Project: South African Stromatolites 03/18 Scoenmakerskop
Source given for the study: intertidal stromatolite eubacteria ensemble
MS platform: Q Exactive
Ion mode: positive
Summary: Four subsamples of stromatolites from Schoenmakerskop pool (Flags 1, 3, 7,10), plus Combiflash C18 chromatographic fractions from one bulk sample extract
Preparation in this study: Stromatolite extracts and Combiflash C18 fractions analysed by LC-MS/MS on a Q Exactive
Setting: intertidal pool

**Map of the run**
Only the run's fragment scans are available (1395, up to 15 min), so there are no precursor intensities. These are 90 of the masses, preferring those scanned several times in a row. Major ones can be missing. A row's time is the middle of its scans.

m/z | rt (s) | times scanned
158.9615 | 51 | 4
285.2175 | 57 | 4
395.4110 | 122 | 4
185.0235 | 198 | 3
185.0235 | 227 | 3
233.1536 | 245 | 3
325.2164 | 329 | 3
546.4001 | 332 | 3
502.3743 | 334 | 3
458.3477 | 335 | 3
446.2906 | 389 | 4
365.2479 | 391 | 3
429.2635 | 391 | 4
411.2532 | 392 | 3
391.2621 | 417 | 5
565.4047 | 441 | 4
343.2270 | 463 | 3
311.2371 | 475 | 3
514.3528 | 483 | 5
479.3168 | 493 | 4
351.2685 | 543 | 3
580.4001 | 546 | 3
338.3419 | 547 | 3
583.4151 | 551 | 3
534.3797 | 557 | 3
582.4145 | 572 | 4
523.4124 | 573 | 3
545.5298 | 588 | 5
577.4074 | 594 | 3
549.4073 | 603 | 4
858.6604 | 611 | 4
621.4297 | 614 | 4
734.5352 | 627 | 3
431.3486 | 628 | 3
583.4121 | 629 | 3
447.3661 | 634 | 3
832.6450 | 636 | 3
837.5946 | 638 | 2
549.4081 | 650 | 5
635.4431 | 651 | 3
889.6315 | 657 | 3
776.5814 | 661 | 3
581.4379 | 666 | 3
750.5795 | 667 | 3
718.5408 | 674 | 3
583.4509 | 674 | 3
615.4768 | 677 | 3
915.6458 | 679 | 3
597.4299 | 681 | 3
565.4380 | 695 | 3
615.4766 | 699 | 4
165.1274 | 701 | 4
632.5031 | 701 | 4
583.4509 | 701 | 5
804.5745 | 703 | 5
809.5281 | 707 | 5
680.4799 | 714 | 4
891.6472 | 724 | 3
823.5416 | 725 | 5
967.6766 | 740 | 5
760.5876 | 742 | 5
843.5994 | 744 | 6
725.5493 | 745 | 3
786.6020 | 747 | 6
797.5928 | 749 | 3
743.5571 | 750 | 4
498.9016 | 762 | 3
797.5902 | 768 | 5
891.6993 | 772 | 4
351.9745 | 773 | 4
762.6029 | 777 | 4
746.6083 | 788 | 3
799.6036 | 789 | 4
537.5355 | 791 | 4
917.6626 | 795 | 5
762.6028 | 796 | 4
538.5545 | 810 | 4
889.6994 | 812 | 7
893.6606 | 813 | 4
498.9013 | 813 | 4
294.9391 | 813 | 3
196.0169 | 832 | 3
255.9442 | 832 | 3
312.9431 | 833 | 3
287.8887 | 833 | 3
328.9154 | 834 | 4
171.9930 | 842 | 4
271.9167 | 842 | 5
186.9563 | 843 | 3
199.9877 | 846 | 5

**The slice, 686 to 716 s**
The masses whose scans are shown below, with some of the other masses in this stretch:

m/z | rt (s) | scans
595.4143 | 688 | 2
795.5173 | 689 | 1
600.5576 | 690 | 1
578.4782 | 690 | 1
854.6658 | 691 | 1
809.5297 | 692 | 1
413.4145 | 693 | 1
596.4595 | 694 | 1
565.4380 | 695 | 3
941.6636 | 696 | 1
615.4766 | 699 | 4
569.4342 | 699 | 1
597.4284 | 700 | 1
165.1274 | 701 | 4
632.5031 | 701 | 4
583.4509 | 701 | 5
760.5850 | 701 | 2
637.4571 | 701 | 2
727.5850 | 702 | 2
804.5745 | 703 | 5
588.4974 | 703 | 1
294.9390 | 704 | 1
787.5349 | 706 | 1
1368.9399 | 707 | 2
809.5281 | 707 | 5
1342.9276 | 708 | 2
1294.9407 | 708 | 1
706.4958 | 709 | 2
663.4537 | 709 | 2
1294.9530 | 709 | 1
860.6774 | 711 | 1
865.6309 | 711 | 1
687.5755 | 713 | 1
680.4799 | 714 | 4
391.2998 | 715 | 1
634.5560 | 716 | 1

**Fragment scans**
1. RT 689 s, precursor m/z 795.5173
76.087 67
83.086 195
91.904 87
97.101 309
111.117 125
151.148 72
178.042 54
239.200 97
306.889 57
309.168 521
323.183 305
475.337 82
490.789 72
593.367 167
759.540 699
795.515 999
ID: Mass differences fit HCl to 759.540. Low-mass fragments fit 151.148 C11H19+, 111.117 C8H15+, 97.101 C7H13+, 83.086 C6H11+, 76.087 C2H10N3+.

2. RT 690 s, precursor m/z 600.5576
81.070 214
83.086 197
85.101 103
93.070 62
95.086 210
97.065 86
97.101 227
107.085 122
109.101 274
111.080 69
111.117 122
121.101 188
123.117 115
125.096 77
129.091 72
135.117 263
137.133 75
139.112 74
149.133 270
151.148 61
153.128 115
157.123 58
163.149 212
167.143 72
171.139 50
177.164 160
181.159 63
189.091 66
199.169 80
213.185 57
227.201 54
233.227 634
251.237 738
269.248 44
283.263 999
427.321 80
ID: Formula candidates: C36H74NO5+ 0.87. The first would be C36H70O5 as [M+NH4]+. Assuming C36H74NO5+: peaks explained: 283.263 C18H35O2+, 269.248 C17H33O2+, 251.237 C17H31O+, 233.227 C17H29+, 227.201 C14H27O2+, 213.185 C13H25O2+, 199.169 C12H23O2+, 181.159 C12H21O+, 177.164 C13H21+, 171.139 C10H19O2+, 167.143 C11H19O+, 163.149 C12H19+, 157.123 C9H17O2+, 153.128 C10H17O+, 151.148 C11H19+, 149.133 C11H17+, 139.112 C9H15O+, 137.133 C10H17+, 135.117 C10H15+, 129.091 C7H13O2+, 125.096 C8H13O+, 123.117 C9H15+, 111.117 C8H15+, 111.080 C7H11O+, 109.101 C8H13+, 107.085 C8H11+, 97.101 C7H13+, 97.065 C6H9O+, 95.086 C7H11+, 93.070 C7H9+, 85.101 C6H13+, 83.086 C6H11+, 81.070 C6H9+.

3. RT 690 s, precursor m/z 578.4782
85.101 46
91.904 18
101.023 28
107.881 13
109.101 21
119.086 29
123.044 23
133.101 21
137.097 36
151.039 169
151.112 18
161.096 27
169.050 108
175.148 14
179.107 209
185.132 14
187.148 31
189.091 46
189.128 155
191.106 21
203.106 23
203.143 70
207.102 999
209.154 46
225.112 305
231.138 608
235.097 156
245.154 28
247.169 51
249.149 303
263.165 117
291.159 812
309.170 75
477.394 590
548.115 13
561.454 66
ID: Likely formula C35H60O5 ([M+NH4]+, ion C35H64NO5+). Confidence 0.99.
Peak formulas, by exact mass:
  85.101 = C6H13+
  151.039 = C8H7O3+
  169.050 = C8H9O4+
  179.107 = C11H15O2+
  189.091 = C12H13O2+
  189.128 = C13H17O+
  203.143 = C14H19O+
  207.102 = C12H15O3+
  209.154 = C13H21O2+
  225.112 = C12H17O4+
  231.138 = C15H19O2+
  235.097 = C13H15O4+
  247.169 = C16H23O2+
  249.149 = C15H21O3+
  263.165 = C16H23O3+
  291.159 = C17H23O4+
  309.170 = C17H25O5+
  477.394 = C30H53O4+
  561.454 = C35H61O5+ (loss of NH3)

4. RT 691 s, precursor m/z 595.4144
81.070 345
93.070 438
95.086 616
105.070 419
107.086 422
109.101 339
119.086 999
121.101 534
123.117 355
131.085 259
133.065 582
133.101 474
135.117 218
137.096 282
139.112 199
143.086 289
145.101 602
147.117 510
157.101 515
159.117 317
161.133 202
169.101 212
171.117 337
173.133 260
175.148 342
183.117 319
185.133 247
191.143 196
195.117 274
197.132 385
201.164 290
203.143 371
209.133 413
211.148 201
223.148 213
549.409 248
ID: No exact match. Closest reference: Astaxanthin, CC(C=CC=C(C)C=CC1C(C)C(=O)C(=O)CC1(C)C)=CC=CC=C(C)C=CC=C(C)C=CC1C(C)C(=O)C(=O)CC1(C)C ([M+H]+ 597.3938), shifted by -1.9793 (+CH2 -O). Formula C41H54O3, [M+H]+. The formula is firmer than the structure.
Peak formulas, by exact mass:
  81.070 = C6H9+
  93.070 = C7H9+
  95.086 = C7H11+
  105.070 = C8H9+
  107.086 = C8H11+
  109.101 = C8H13+
  119.086 = C9H11+
  123.117 = C9H15+
  131.085 = C10H11+
  133.065 = C9H9O+
  135.117 = C10H15+
  137.096 = C9H13O+
  143.086 = C11H11+
  145.101 = C11H13+
  147.117 = C11H15+
  157.101 = C12H13+
  159.117 = C12H15+
  161.133 = C12H17+
  169.101 = C13H13+
  171.117 = C13H15+
  173.133 = C13H17+
  183.117 = C14H15+
  185.133 = C14H17+
  195.117 = C15H15+
  197.132 = C15H17+
  209.133 = C16H17+
  211.148 = C16H19+
  223.148 = C17H19+

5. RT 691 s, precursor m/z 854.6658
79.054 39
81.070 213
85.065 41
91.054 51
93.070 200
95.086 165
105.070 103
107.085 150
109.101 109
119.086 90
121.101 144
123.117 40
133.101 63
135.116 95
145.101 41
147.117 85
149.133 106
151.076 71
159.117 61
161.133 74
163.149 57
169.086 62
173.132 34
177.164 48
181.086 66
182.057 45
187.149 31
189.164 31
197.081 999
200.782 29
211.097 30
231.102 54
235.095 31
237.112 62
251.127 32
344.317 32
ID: Low-mass fragments fit 169.086 C9H13O3+, 163.149 C12H19+, 161.133 C12H17+, 159.117 C12H15+, 149.133 C11H17+, 147.117 C11H15+, 135.116 C10H15+, 119.086 C9H11+, 109.101 C8H13+, 107.085 C8H11+, 105.070 C8H9+, 95.086 C7H11+, 93.070 C7H9+, 91.054 C7H7+, 81.070 C6H9+.

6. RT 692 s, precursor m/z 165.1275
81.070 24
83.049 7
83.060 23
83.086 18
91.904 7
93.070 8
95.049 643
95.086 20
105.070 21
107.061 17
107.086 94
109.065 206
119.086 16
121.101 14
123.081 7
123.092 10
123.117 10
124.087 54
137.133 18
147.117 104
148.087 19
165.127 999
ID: Composition C11H17O+; not identified further. Confidence 1.00.
Peak formulas, by exact mass:
  95.049 = C6H7O+ (loss of C5H10)
  107.086 = C8H11+ (loss of C3H6O)
  109.065 = C7H9O+ (loss of C4H8)
  147.117 = C11H15+ (loss of H2O)
  165.127 = C11H17O+ precursor

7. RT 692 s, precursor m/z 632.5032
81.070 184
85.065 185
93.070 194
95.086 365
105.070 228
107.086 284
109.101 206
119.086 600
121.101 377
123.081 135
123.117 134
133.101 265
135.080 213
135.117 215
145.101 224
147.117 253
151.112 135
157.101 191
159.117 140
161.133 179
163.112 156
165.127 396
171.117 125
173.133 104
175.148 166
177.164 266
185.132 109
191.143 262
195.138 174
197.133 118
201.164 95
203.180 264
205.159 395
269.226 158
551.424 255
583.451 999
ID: Likely formula C42H62O3 ([M+NH4]+, ion C42H66NO3+). Confidence 0.92. Class: Prenol lipids.
Peak formulas, by exact mass:
  81.070 = C6H9+
  85.065 = C5H9O+
  93.070 = C7H9+
  95.086 = C7H11+
  105.070 = C8H9+
  107.086 = C8H11+
  109.101 = C8H13+
  119.086 = C9H11+
  123.081 = C8H11O+
  123.117 = C9H15+
  135.080 = C9H11O+
  135.117 = C10H15+
  145.101 = C11H13+
  147.117 = C11H15+
  151.112 = C10H15O+
  157.101 = C12H13+
  159.117 = C12H15+
  161.133 = C12H17+
  163.112 = C11H15O+
  165.127 = C11H17O+
  171.117 = C13H15+
  173.133 = C13H17+
  175.148 = C13H19+
  177.164 = C13H21+
  185.132 = C14H17+
  191.143 = C13H19O+
  195.138 = C12H19O2+
  197.133 = C15H17+
  201.164 = C15H21+
  203.180 = C15H23+
  205.159 = C14H21O+
  269.226 = C20H29+
  551.424 = C40H55O+
  583.451 = C41H59O2+

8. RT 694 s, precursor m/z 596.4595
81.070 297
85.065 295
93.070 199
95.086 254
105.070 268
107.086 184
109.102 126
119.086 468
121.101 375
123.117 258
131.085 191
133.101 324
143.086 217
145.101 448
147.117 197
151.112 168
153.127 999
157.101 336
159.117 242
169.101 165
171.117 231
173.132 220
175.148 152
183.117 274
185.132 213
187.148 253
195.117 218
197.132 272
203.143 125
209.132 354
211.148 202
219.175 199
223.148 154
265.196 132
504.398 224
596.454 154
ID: Low-mass fragments fit 173.132 C13H17+, 171.117 C13H15+, 169.101 C13H13+, 159.117 C12H15+, 157.101 C12H13+, 153.127 C10H17O+, 151.112 C10H15O+, 147.117 C11H15+, 145.101 C11H13+, 143.086 C11H11+, 131.085 C10H11+, 123.117 C9H15+, 119.086 C9H11+, 109.102 C8H13+, 107.086 C8H11+, 105.070 C8H9+, 95.086 C7H11+, 93.070 C7H9+, 85.065 C5H9O+, 81.070 C6H9+. Formula candidates: C38H63NO2P+ 0.20.

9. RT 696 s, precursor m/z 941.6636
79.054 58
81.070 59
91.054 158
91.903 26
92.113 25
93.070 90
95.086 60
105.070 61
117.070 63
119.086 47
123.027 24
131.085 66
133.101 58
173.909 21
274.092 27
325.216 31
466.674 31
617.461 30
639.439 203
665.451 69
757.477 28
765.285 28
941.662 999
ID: Low-mass fragments fit 131.085 C10H11+, 119.086 C9H11+, 117.070 C9H9+, 105.070 C8H9+, 95.086 C7H11+, 93.070 C7H9+, 91.054 C7H7+, 81.070 C6H9+, 79.054 C6H7+. Commonly read as 91.054 (benzyl or tropylium), though other structures fit.

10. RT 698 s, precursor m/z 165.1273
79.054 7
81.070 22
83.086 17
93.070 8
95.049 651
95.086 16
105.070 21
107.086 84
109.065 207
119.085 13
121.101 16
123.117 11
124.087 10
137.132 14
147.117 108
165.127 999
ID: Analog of Cashmeran (CC1C(C)(C)C2=C(C(=O)CCC2)C1(C)C); mass difference -42.0470, -C3H6. So [M+H]+ of C11H16O. The link is tentative.
Peak formulas, by exact mass:
  79.054 = C6H7+ (loss of C5H10O)
  81.070 = C6H9+ (loss of C5H8O)
  93.070 = C7H9+ (loss of C4H8O)
  95.049 = C6H7O+ (loss of C5H10)
  95.086 = C7H11+ (loss of C4H6O)
  105.070 = C8H9+ (loss of C3H8O)
  107.086 = C8H11+ (loss of C3H6O)
  109.065 = C7H9O+ (loss of C4H8)
  119.085 = C9H11+ (loss of C2H6O)
  147.117 = C11H15+ (loss of H2O)
  165.127 = C11H17O+ precursor

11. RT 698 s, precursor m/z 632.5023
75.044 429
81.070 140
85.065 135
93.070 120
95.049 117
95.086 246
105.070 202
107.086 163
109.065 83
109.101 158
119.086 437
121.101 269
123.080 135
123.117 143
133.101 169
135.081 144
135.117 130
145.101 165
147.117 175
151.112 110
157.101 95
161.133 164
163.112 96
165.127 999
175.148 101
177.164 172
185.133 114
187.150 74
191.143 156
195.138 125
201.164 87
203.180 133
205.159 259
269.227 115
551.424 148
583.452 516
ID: Likely formula C42H62O3 ([M+NH4]+, ion C42H66NO3+). Confidence 0.92. Class: Prenol lipids.
Peak formulas, by exact mass:
  75.044 = C3H7O2+
  81.070 = C6H9+
  85.065 = C5H9O+
  93.070 = C7H9+
  95.049 = C6H7O+
  95.086 = C7H11+
  105.070 = C8H9+
  107.086 = C8H11+
  109.065 = C7H9O+
  109.101 = C8H13+
  119.086 = C9H11+
  123.080 = C8H11O+
  123.117 = C9H15+
  135.081 = C9H11O+
  135.117 = C10H15+
  145.101 = C11H13+
  147.117 = C11H15+
  151.112 = C10H15O+
  157.101 = C12H13+
  161.133 = C12H17+
  163.112 = C11H15O+
  165.127 = C11H17O+
  175.148 = C13H19+
  177.164 = C13H21+
  185.133 = C14H17+
  191.143 = C13H19O+
  195.138 = C12H19O2+
  201.164 = C15H21+
  203.180 = C15H23+
  205.159 = C14H21O+
  269.227 = C20H29+
  551.424 = C40H55O+
  583.452 = C41H59O2+

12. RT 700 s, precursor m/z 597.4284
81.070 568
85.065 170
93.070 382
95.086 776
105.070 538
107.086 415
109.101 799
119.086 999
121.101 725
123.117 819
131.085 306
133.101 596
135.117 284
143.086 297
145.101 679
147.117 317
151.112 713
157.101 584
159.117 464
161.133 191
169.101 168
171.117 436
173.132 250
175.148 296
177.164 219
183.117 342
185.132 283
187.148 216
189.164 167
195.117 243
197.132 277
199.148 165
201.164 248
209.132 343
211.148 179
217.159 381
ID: Ion formula probably C41H57O3+. Confidence 0.54.
Peak formulas, by exact mass:
  81.070 = C6H9+
  85.065 = C5H9O+
  93.070 = C7H9+
  95.086 = C7H11+
  105.070 = C8H9+
  107.086 = C8H11+
  109.101 = C8H13+
  119.086 = C9H11+
  123.117 = C9H15+
  131.085 = C10H11+
  135.117 = C10H15+
  143.086 = C11H11+
  145.101 = C11H13+
  147.117 = C11H15+
  151.112 = C10H15O+
  157.101 = C12H13+
  159.117 = C12H15+
  161.133 = C12H17+
  169.101 = C13H13+
  171.117 = C13H15+
  173.132 = C13H17+
  175.148 = C13H19+
  177.164 = C13H21+
  183.117 = C14H15+
  185.132 = C14H17+
  187.148 = C14H19+
  189.164 = C14H21+
  195.117 = C15H15+
  197.132 = C15H17+
  199.148 = C15H19+
  201.164 = C15H21+
  209.132 = C16H17+
  211.148 = C16H19+
  217.159 = C15H21O+

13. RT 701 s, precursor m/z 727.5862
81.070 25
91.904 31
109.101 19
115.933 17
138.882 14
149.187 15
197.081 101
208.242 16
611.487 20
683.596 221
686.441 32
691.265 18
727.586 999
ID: Ion formula probably C44H80NaO6+. Confidence 0.58.
Peak formulas, by exact mass:
  81.070 = C6H9+
  109.101 = C8H13+
  197.081 = C10H13O4+
  683.596 = C43H80NaO4+ (loss of CO2)
  727.586 = C44H80NaO6+ precursor

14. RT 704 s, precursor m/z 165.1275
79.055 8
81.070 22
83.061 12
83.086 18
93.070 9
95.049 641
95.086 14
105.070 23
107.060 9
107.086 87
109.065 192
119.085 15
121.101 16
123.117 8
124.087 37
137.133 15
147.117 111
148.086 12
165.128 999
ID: Composition C11H17O+; not identified further. Confidence 1.00.
Peak formulas, by exact mass:
  95.049 = C6H7O+ (loss of C5H10)
  107.086 = C8H11+ (loss of C3H6O)
  109.065 = C7H9O+ (loss of C4H8)
  147.117 = C11H15+ (loss of H2O)
  165.128 = C11H17O+ precursor

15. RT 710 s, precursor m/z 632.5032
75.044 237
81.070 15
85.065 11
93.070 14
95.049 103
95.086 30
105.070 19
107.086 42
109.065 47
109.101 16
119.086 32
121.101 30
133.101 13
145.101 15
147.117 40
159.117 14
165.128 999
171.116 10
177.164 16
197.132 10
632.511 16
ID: Likely formula C42H62O3 ([M+NH4]+, ion C42H66NO3+). A better scan would help confirm this. Confidence 0.85.
Peak formulas, by exact mass:
  75.044 = C3H7O2+
  95.049 = C6H7O+
  107.086 = C8H11+
  109.065 = C7H9O+
  147.117 = C11H15+
  165.128 = C11H17O+
  632.511 = C42H66NO3+ precursor

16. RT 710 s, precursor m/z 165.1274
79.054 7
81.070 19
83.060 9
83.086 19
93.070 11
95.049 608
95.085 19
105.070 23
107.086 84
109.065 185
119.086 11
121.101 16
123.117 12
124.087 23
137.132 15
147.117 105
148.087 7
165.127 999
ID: Level 3: related to the [M+H]+ ion of Cashmeran, CC1C(C)(C)C2=C(C(=O)CCC2)C1(C)C, with -C3H6 (-42.0470 Da). So [M+H]+ of C11H16O. Treat the relationship as a lead only.
Peak formulas, by exact mass:
  79.054 = C6H7+ (loss of C5H10O)
  81.070 = C6H9+ (loss of C5H8O)
  93.070 = C7H9+ (loss of C4H8O)
  95.049 = C6H7O+ (loss of C5H10)
  95.085 = C7H11+ (loss of C4H6O)
  105.070 = C8H9+ (loss of C3H8O)
  107.086 = C8H11+ (loss of C3H6O)
  109.065 = C7H9O+ (loss of C4H8)
  119.086 = C9H11+ (loss of C2H6O)
  147.117 = C11H15+ (loss of H2O)
  165.127 = C11H17O+ precursor

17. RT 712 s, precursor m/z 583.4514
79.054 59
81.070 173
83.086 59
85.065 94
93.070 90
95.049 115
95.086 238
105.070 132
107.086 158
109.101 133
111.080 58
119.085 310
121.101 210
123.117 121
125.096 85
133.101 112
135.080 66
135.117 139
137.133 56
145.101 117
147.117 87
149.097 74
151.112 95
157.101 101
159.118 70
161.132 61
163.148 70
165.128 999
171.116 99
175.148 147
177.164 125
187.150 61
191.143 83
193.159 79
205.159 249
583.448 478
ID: Precursor ion composition C41H59O2+; no structure assigned.
Peak formulas, by exact mass:
  79.054 = C6H7+
  81.070 = C6H9+
  83.086 = C6H11+
  85.065 = C5H9O+
  93.070 = C7H9+
  95.049 = C6H7O+
  95.086 = C7H11+
  105.070 = C8H9+
  107.086 = C8H11+
  109.101 = C8H13+
  111.080 = C7H11O+
  119.085 = C9H11+
  123.117 = C9H15+
  125.096 = C8H13O+
  135.080 = C9H11O+
  135.117 = C10H15+
  137.133 = C10H17+
  145.101 = C11H13+
  147.117 = C11H15+
  149.097 = C10H13O+
  151.112 = C10H15O+
  157.101 = C12H13+
  159.118 = C12H15+
  161.132 = C12H17+
  163.148 = C12H19+
  165.128 = C11H17O+
  171.116 = C13H15+
  175.148 = C13H19+
  177.164 = C13H21+
  191.143 = C13H19O+
  193.159 = C13H21O+
  205.159 = C14H21O+
  583.448 = C41H59O2+ precursor

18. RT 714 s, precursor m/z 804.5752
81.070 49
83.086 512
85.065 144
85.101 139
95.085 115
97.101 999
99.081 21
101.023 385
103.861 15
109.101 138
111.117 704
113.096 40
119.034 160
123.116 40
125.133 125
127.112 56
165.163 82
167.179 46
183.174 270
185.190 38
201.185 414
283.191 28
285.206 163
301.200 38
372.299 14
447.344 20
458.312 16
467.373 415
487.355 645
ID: Low-mass fragments fit 165.163 C12H21+, 127.112 C8H15O+, 125.133 C9H17+, 119.034 C4H7O4+, 111.117 C8H15+, 109.101 C8H13+, 101.023 C4H5O3+, 97.101 C7H13+, 95.085 C7H11+, 85.101 C6H13+, 85.065 C5H9O+, 83.086 C6H11+.

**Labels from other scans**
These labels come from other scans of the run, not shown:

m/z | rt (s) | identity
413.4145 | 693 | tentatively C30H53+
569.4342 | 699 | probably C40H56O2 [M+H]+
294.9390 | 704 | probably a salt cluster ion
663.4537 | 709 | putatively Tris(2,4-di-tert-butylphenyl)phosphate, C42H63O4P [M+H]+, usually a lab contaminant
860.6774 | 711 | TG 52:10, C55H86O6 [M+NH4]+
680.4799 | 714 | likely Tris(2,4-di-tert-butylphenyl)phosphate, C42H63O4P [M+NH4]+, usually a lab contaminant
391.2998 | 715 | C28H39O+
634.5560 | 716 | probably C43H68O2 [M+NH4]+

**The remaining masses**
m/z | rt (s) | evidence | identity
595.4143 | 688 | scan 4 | probably C41H54O3 [M+H]+
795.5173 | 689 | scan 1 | unlabelled
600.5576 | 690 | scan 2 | unlabelled
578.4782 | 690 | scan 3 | probably C35H60O5 [M+NH4]+
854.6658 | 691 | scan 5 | unlabelled
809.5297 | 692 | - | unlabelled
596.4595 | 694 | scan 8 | unlabelled
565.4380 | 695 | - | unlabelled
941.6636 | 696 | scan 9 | unlabelled
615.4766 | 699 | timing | probably [M+H]+ of the molecule that gives 632.5031 (C42H62O3)
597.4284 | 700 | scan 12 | tentatively C41H57O3+
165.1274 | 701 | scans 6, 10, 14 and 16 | probably C11H16O [M+H]+
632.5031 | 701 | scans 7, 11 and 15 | probably C42H62O3 [M+NH4]+
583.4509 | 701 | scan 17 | C41H59O2+
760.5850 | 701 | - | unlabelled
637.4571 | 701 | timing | probably [M+Na]+ of the molecule that gives 632.5031 (C42H62O3)
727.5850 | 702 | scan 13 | tentatively C44H80NaO6+
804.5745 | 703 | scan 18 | unlabelled
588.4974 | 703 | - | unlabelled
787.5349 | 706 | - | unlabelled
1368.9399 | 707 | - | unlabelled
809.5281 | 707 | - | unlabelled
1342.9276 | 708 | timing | probably [2M+NH4]+ of the molecule that gives 663.4537 (putatively Tris(2,4-di-tert-butylphenyl)phosphate), usually a lab contaminant
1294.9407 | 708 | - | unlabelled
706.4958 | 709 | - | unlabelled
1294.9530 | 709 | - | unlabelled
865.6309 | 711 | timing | probably [M+Na]+ of the molecule that gives 860.6774 (TG 52:10)
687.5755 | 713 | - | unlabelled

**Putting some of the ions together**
- At 701 s, 3 masses probably come from one molecule, C42H62O3: 632.5031 [M+NH4]+, 615.4766 [M+H]+ and 637.4571 [M+Na]+.
- At 709 s, 2 masses probably come from one molecule, putatively Tris(2,4-di-tert-butylphenyl)phosphate (C42H63O4P), usually a lab contaminant: 663.4537 [M+H]+ and 1342.9276 [2M+NH4]+.
- At 711 s, 2 masses probably come from one molecule, TG 52:10 (C55H86O6): 860.6774 [M+NH4]+ and 865.6309 [M+Na]+.